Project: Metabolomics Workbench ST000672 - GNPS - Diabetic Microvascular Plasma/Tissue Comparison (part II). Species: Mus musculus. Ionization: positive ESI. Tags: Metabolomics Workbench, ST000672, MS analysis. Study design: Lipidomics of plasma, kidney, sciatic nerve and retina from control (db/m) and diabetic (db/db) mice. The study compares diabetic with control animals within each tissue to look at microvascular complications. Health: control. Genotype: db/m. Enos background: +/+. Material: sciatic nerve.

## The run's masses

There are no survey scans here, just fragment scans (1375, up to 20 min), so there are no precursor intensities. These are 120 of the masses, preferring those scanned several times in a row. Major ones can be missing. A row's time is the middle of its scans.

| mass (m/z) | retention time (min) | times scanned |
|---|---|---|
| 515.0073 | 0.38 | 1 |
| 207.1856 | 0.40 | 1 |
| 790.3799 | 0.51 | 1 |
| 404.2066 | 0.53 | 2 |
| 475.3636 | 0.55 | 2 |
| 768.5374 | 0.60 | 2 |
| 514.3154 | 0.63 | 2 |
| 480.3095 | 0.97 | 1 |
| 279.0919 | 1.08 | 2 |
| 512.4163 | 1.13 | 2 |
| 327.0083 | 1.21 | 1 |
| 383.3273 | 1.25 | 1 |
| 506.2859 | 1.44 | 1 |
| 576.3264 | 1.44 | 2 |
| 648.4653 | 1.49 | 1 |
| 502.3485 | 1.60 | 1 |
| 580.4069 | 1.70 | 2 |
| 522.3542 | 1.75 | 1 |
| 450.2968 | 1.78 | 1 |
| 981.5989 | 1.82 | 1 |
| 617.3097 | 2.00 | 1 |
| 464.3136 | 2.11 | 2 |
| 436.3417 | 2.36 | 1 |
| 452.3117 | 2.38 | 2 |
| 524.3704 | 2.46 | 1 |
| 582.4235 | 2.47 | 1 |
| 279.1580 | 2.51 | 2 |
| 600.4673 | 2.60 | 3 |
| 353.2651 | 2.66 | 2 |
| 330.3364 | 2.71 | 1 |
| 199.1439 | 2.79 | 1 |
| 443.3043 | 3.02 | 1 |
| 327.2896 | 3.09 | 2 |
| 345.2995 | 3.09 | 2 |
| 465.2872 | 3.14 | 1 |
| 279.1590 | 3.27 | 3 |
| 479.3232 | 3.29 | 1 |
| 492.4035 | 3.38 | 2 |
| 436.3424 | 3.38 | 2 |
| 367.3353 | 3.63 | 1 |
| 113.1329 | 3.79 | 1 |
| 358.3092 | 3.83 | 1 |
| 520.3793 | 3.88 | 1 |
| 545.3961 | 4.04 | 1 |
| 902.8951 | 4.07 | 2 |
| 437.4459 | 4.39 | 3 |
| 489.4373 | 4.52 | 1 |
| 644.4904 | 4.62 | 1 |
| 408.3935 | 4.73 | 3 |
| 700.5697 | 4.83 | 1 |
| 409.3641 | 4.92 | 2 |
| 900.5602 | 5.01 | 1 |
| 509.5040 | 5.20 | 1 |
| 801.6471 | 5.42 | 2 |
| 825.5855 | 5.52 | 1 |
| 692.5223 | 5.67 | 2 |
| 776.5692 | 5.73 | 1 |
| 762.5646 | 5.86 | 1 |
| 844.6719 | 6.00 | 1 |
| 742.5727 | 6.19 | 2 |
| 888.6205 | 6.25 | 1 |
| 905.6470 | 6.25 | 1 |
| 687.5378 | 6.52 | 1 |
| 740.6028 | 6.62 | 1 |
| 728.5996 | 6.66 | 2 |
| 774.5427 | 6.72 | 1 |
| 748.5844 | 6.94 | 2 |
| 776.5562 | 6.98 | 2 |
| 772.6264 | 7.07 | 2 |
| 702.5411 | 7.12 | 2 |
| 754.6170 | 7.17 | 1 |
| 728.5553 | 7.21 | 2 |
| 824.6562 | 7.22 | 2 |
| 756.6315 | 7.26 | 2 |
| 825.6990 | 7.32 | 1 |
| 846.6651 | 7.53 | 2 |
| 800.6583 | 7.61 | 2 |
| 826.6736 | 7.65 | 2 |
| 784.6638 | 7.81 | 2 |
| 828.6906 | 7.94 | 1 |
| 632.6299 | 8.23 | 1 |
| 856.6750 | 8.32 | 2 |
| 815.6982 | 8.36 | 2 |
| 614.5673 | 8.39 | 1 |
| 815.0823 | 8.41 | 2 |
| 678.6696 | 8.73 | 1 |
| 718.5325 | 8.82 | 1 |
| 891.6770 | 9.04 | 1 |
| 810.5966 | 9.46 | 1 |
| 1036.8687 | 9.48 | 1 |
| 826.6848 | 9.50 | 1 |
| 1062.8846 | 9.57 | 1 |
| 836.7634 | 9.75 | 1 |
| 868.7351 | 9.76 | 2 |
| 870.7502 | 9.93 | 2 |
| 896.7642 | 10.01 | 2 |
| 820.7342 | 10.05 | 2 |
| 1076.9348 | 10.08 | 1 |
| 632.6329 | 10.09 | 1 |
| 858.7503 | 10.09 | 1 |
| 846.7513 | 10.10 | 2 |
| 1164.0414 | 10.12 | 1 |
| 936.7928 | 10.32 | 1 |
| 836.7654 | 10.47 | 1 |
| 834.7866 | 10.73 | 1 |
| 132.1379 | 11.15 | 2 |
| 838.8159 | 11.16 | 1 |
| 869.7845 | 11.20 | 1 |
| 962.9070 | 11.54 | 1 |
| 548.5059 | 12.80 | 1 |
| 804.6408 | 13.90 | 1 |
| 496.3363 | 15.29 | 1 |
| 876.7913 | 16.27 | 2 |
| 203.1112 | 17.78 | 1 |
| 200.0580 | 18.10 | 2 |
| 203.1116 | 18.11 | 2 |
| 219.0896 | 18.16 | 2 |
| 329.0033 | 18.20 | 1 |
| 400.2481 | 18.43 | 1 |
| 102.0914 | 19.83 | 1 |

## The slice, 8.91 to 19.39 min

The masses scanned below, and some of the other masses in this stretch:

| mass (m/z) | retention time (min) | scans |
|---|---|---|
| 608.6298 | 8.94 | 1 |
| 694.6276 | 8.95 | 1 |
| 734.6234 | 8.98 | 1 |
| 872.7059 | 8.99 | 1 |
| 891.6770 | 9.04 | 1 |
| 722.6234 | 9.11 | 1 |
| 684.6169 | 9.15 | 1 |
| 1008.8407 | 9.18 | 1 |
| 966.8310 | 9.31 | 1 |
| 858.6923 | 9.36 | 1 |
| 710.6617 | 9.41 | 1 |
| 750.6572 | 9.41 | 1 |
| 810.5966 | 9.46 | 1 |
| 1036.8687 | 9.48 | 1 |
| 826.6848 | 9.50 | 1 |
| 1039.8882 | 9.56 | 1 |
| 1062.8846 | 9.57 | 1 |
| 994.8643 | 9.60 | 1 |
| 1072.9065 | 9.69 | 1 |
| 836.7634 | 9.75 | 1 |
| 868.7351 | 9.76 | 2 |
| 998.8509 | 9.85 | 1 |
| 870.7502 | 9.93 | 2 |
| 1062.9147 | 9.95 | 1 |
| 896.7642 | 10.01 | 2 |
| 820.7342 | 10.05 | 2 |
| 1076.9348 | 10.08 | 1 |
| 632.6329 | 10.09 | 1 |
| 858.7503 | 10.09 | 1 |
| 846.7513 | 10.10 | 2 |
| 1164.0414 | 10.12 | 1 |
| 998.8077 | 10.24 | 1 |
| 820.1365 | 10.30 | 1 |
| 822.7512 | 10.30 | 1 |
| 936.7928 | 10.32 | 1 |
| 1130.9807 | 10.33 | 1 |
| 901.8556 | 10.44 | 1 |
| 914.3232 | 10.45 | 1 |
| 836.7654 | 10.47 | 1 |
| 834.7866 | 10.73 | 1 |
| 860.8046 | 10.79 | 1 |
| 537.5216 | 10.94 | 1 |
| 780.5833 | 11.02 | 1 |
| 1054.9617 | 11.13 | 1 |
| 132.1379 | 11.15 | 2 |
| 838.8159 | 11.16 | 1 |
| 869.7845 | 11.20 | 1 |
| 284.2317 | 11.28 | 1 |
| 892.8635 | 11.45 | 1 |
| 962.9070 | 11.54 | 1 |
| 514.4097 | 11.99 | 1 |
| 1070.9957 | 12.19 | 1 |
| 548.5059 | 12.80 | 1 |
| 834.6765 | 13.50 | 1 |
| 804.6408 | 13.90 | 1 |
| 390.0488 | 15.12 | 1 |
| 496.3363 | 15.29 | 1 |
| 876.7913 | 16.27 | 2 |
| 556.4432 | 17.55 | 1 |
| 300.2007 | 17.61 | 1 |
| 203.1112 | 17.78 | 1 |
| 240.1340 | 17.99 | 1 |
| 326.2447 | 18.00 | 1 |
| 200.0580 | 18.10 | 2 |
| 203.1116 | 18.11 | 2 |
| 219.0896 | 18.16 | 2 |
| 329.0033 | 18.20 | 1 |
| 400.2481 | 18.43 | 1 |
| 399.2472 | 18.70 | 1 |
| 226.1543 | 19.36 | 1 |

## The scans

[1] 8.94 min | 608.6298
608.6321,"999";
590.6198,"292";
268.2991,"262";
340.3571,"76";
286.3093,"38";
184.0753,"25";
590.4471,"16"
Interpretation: Ion C40H82NO2+, likely [M+H]+ of C40H81NO2; structure open. Likely class: Fatty Acyls.
Assigned peaks:
- m/z 608.6321 C40H82NO2+ (precursor)
- m/z 590.6198 C40H80NO+ (H2O lost)
- m/z 340.3571 C22H46NO+
- m/z 286.3093 C18H40NO+
- m/z 268.2991 C18H38N+

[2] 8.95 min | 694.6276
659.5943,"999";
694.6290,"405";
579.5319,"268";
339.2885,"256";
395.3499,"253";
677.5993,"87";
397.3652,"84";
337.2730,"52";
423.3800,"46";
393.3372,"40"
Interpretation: Fragments are those of a diacylglycerol. Mass fits DG 18:1_22:1, C43H80O5, as [M+NH4]+.
Assigned peaks:
- m/z 694.6290 C43H84NO5+ (precursor)
- m/z 659.5943 C43H79O4+ (H2O + NH3 lost)
- m/z 579.5319 C37H71O4+
- m/z 397.3652 C25H49O3+
- m/z 395.3499 C25H47O3+
- m/z 393.3372 C25H45O3+
- m/z 339.2885 C21H39O3+
- m/z 337.2730 C21H37O3+

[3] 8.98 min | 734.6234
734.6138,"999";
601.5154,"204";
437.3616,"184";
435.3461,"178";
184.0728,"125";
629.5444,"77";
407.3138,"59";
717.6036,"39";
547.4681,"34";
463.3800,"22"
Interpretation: triacylglycerol; TG 42:3; C45H80O6; [M+NH4]+.
Assigned peaks:
- m/z 717.6036 C45H81O6+ (NH3 lost)
- m/z 601.5154 C39H69O4+
- m/z 547.4681 C35H63O4+
- m/z 463.3800 C29H51O4+
- m/z 437.3616 C27H49O4+
- m/z 435.3461 C27H47O4+
- m/z 407.3138 C25H43O4+

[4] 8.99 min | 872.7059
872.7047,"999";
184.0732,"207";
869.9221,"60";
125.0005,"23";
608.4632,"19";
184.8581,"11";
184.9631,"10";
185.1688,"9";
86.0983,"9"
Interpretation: PC 42:1, C50H98NO8P, [M+H]+; phosphatidylcholine by its class-specific fragments.
Assigned peaks:
- m/z 872.7047 C50H99NO8P+ (precursor)
- m/z 608.4632 C32H67NO7P+
- m/z 184.0732 C5H15NO4P+
- m/z 125.0005 C2H6O4P+

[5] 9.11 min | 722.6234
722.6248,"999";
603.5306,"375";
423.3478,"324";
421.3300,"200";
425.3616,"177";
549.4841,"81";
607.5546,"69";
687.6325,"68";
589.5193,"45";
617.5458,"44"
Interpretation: [M+NH4]+ of TG 41:2, C44H80O6 (rule-based lipid annotation).
Assigned peaks:
- m/z 722.6248 C44H84NO6+ (precursor)
- m/z 617.5458 C40H73O4+
- m/z 603.5306 C39H71O4+
- m/z 589.5193 C38H69O4+
- m/z 549.4841 C35H65O4+
- m/z 425.3616 C26H49O4+
- m/z 423.3478 C26H47O4+
- m/z 421.3300 C26H45O4+

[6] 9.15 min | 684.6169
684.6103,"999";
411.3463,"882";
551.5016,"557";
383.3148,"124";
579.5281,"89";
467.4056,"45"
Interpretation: Ion C41H82NO6+, likely [M+NH4]+ of C41H78O6; structure open.
Assigned peaks:
- m/z 684.6103 C41H82NO6+ (precursor)
- m/z 551.5016 C35H67O4+
- m/z 411.3463 C25H47O4+
- m/z 383.3148 C23H43O4+

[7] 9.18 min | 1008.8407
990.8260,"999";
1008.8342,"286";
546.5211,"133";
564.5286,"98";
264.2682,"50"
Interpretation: Ion C60H114NO10+, likely [M+H]+ of C60H113NO10; structure open.
Assigned peaks:
- m/z 1008.8342 C60H114NO10+ (precursor)
- m/z 990.8260 C60H112NO9+ (H2O lost)
- m/z 264.2682 C18H34N+
Chance of each structure for C60H113NO10 [M+H]+:
- CCCCCCC=CCCCCCCCCCC(=O)OC1C(OCC(NC(=O)C(O)CCCCCCCCCCCCCCCC)C(O)C=CCCCCCCCCCCCCC)OC(CO)C(O)C1O (0.50)
- none of these (0.50)

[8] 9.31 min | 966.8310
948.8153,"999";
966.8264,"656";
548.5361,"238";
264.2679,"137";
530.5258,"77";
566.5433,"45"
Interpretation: Ion C58H112NO9+, likely [M+H]+ of C58H111NO9; structure open.
Assigned peaks:
- m/z 966.8264 C58H112NO9+ (precursor)
- m/z 948.8153 C58H110NO8+ (H2O lost)
- m/z 548.5361 C36H70NO2+
- m/z 264.2679 C18H34N+
Chance of each structure for C58H111NO9 [M+H]+:
- CCCCCCCCCCCCCC=CC(O)C(COC1OC(CO)C(O)C(O)C1OC(=O)CCCCCCCCCCCCCCC)NC(=O)CCCCCCCCCCCCCCCCC (in silico) (0.17)
- CCCCCCCCCCCCCC=CC(O)C(COC1OC(COC(=O)CCCCCCCCCCCCCCC)C(O)C(O)C1O)NC(=O)CCCCCCCCCCCCCCCCC (in silico) (0.03)
- none of these (0.80)

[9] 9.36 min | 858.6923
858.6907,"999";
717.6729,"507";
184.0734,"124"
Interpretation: Ion formula C49H97NO8P+; adduct and structure open.
Assigned peaks:
- m/z 858.6907 C49H97NO8P+ (precursor)
- m/z 717.6729 C47H89O4+
- m/z 184.0734 C5H15NO4P+

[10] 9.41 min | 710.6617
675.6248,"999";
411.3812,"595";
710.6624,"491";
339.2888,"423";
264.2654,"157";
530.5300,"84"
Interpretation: [M+NH4]+ of DG 18:1_23:0, C44H84O5 (rule-based lipid annotation).
Assigned peaks:
- m/z 710.6624 C44H88NO5+ (precursor)
- m/z 675.6248 C44H83O4+ (H2O + NH3 lost)
- m/z 411.3812 C26H51O3+
- m/z 339.2888 C21H39O3+

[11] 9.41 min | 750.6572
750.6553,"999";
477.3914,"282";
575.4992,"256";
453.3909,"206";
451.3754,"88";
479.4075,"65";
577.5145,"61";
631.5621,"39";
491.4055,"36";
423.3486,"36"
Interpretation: Lipid: TG 43:2 (C46H84O6, [M+NH4]+).
Assigned peaks:
- m/z 750.6553 C46H88NO6+ (precursor)
- m/z 631.5621 C41H75O4+
- m/z 575.4992 C37H67O4+
- m/z 479.4075 C30H55O4+
- m/z 477.3914 C30H53O4+
- m/z 453.3909 C28H53O4+
- m/z 451.3754 C28H51O4+
- m/z 423.3486 C26H47O4+

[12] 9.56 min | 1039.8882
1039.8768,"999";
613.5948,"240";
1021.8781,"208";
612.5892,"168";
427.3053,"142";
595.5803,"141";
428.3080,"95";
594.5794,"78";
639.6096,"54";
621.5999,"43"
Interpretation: Ion C62H120NO10+, likely [M+H]+ of C62H119NO10; structure open. What was isolated is the M+1 isotope of that ion.

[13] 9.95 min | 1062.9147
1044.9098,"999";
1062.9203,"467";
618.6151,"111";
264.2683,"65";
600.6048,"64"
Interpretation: Likely the lipid HexCer 59:3;O3 (C65H123NO9, [M+H]+). A better scan would help confirm this.
Assigned peaks:
- m/z 1062.9203 C65H124NO9+ (precursor)
- m/z 1044.9098 C65H122NO8+ (H2O lost)
- m/z 618.6151 C41H80NO2+
- m/z 600.6048 C41H78NO+
- m/z 264.2683 C18H34N+

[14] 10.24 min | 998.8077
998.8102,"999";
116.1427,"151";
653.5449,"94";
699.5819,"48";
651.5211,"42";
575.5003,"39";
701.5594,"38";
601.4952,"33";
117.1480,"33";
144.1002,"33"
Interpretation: Ion formula probably C65H108NO6+.
Assigned peaks:
- m/z 998.8102 C65H108NO6+ (precursor)
- m/z 701.5594 C43H75NO6+•
- m/z 699.5819 C44H77NO5+•
- m/z 651.5211 C42H69NO4+•
- m/z 601.4952 C42H65O2+
- m/z 575.5003 C37H67O4+

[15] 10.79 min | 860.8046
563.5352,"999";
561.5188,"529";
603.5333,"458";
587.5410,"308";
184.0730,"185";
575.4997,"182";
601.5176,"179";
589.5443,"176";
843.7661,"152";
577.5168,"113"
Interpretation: Ion formula C55H106NO5+; adduct and structure open. A better scan would help confirm this.

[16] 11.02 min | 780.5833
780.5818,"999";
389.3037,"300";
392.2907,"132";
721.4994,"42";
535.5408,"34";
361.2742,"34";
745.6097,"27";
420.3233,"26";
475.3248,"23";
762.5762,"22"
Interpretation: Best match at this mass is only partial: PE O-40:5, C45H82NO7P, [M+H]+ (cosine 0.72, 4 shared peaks).

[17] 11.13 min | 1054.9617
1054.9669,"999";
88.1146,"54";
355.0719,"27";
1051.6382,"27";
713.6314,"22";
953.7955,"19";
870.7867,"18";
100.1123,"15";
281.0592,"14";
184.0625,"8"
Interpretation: Ion formula probably C68H128NO6+. A better scan would help confirm this.

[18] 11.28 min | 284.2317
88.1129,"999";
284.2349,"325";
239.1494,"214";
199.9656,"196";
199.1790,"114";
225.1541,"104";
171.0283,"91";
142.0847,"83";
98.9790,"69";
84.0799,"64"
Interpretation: Low-mass fragments fit 88.1129 C5H14N+, 84.0799 C5H10N+. Tentative formulas, best first: C15H30N3O2+, score 0.08.

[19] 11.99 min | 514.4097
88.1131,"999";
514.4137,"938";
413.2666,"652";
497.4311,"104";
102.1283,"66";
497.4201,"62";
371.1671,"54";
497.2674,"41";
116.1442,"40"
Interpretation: Low-mass fragments fit 102.1283 C6H16N+, 88.1131 C5H14N+.

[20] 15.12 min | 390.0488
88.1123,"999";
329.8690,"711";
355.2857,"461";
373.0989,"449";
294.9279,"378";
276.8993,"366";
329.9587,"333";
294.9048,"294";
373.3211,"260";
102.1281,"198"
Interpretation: Low-mass fragments fit 102.1281 C6H16N+, 88.1123 C5H14N+.

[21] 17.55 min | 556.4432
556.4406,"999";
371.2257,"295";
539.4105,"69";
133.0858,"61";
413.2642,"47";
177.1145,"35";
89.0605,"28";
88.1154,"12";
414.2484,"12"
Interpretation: [M+NH4]+ of C28H58O9; a weak lead is Octaethylene glycol monododecyl ether, CCCCCCCCCCCCOCCOCCOCCOCCOCCOCCOCCOCCO or something close to it.
Assigned peaks:
- m/z 556.4406 C28H62NO9+ (precursor)
- m/z 371.2257 C16H35O9+
- m/z 177.1145 C11H15NO+•
- m/z 133.0858 C6H13O3+
- m/z 89.0605 C4H9O2+
Chance of each structure for C28H58O9 [M+NH4]+:
- Octaethylene glycol monododecyl ether, CCCCCCCCCCCCOCCOCCOCCOCCOCCOCCOCCOCCO (0.41)
- none of these (0.59)

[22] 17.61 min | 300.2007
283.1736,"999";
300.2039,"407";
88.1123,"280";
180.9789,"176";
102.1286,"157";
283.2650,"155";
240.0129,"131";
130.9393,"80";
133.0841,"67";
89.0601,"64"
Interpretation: Ion formula probably C12H30NO7+. The call may need more than this one scan.
Assigned peaks:
- m/z 300.2039 C12H30NO7+ (precursor)
- m/z 283.1736 C12H27O7+ (NH3 lost)
- m/z 89.0601 C4H9O2+

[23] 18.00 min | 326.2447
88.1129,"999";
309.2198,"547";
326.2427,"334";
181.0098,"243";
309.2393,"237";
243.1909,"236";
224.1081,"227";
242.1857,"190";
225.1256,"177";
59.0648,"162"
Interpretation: Losses from the precursor: NH3 to 309.2198. Low-mass fragments fit 88.1129 C5H14N+. Tentative formulas, best first: C15H37NO4P+, score 0.23.

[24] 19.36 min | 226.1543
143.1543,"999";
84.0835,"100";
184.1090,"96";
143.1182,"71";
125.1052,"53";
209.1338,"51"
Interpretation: Ion formula probably C11H20N3O2+.
Assigned peaks:
- m/z 184.1090 C8H14N3O2+ (C3H6 lost)
- m/z 143.1543 C8H19N2+ (C3HNO2 lost)
- m/z 143.1182 C7H15N2O+ (C4H5NO lost)
Chance of each structure for C11H16N2O2 [M+NH4]+:
- Pilocarpine, CCC1C(=O)OCC1Cc1cncn1C (0.10)
- none of these (0.90)

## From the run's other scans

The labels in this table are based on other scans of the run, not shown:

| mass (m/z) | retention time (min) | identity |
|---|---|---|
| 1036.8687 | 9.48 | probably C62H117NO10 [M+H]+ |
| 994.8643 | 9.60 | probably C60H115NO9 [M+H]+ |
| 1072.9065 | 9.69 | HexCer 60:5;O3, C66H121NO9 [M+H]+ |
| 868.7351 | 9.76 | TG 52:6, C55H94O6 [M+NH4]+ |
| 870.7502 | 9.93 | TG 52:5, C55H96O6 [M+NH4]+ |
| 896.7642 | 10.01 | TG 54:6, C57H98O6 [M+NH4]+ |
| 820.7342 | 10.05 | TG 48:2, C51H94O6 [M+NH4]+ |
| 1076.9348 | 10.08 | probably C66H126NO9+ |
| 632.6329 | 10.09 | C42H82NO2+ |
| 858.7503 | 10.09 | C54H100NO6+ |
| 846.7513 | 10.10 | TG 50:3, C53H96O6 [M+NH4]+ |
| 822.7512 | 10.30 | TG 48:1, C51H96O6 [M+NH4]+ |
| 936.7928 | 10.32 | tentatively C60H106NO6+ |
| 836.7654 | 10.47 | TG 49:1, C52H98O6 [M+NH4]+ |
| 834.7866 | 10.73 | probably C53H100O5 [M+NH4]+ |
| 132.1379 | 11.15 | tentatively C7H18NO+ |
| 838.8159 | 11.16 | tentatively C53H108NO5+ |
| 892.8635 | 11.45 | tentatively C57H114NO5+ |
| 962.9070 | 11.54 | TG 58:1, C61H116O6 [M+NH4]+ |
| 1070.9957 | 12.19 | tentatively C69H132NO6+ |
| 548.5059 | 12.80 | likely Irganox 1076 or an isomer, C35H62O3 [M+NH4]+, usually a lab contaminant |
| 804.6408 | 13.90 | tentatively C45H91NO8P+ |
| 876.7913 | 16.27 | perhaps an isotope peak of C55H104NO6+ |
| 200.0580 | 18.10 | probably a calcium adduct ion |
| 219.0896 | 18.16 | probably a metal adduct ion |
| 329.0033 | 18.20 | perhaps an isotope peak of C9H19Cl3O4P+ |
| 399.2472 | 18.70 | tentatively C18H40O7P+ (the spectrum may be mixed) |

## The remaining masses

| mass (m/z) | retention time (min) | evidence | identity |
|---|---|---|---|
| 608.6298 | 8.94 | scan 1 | probably C40H81NO2 [M+H]+ |
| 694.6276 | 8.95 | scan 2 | DG 18:1_22:1, C43H80O5 [M+NH4]+ |
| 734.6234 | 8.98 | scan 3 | TG 42:3, C45H80O6 [M+NH4]+ |
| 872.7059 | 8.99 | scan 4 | PC 42:1, C50H98NO8P [M+H]+ |
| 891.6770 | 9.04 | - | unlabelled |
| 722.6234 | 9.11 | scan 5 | TG 41:2, C44H80O6 [M+NH4]+ |
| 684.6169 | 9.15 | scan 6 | probably C41H78O6 [M+NH4]+ |
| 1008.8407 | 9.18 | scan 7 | probably C60H113NO10 [M+H]+ |
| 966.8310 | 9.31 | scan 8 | probably C58H111NO9 [M+H]+ |
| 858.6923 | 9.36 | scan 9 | C49H97NO8P+ |
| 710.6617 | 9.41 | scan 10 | DG 18:1_23:0, C44H84O5 [M+NH4]+ |
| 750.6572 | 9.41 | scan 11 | TG 43:2, C46H84O6 [M+NH4]+ |
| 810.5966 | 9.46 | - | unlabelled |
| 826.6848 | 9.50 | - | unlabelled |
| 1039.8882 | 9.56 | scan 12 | perhaps an isotope peak of C62H120NO10+ |
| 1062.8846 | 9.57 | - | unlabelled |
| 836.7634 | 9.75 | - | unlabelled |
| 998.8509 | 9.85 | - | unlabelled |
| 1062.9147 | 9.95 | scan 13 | likely HexCer 59:3;O3, C65H123NO9 [M+H]+ |
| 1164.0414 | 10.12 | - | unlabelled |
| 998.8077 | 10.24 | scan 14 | tentatively C65H108NO6+ |
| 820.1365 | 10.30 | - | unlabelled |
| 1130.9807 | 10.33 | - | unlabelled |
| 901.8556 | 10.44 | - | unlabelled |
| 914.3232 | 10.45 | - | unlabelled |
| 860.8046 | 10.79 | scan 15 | probably C55H106NO5+ |
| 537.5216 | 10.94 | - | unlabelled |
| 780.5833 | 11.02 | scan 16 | unlabelled |
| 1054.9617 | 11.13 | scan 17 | tentatively C68H128NO6+ |
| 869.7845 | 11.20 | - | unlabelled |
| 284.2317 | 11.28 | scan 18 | unlabelled |
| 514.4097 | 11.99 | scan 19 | unlabelled |
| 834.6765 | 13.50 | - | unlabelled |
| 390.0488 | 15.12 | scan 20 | unlabelled |
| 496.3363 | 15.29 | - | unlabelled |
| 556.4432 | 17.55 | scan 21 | tentatively Octaethylene glycol monododecyl ether or an isomer, C28H58O9 [M+NH4]+, usually a lab contaminant |
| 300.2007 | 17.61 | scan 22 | tentatively C12H30NO7+ |
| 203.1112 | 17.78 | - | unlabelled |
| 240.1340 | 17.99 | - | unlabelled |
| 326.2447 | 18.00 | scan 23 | unlabelled |
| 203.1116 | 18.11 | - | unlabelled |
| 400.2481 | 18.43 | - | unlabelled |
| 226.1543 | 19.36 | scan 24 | tentatively C11H20N3O2+ |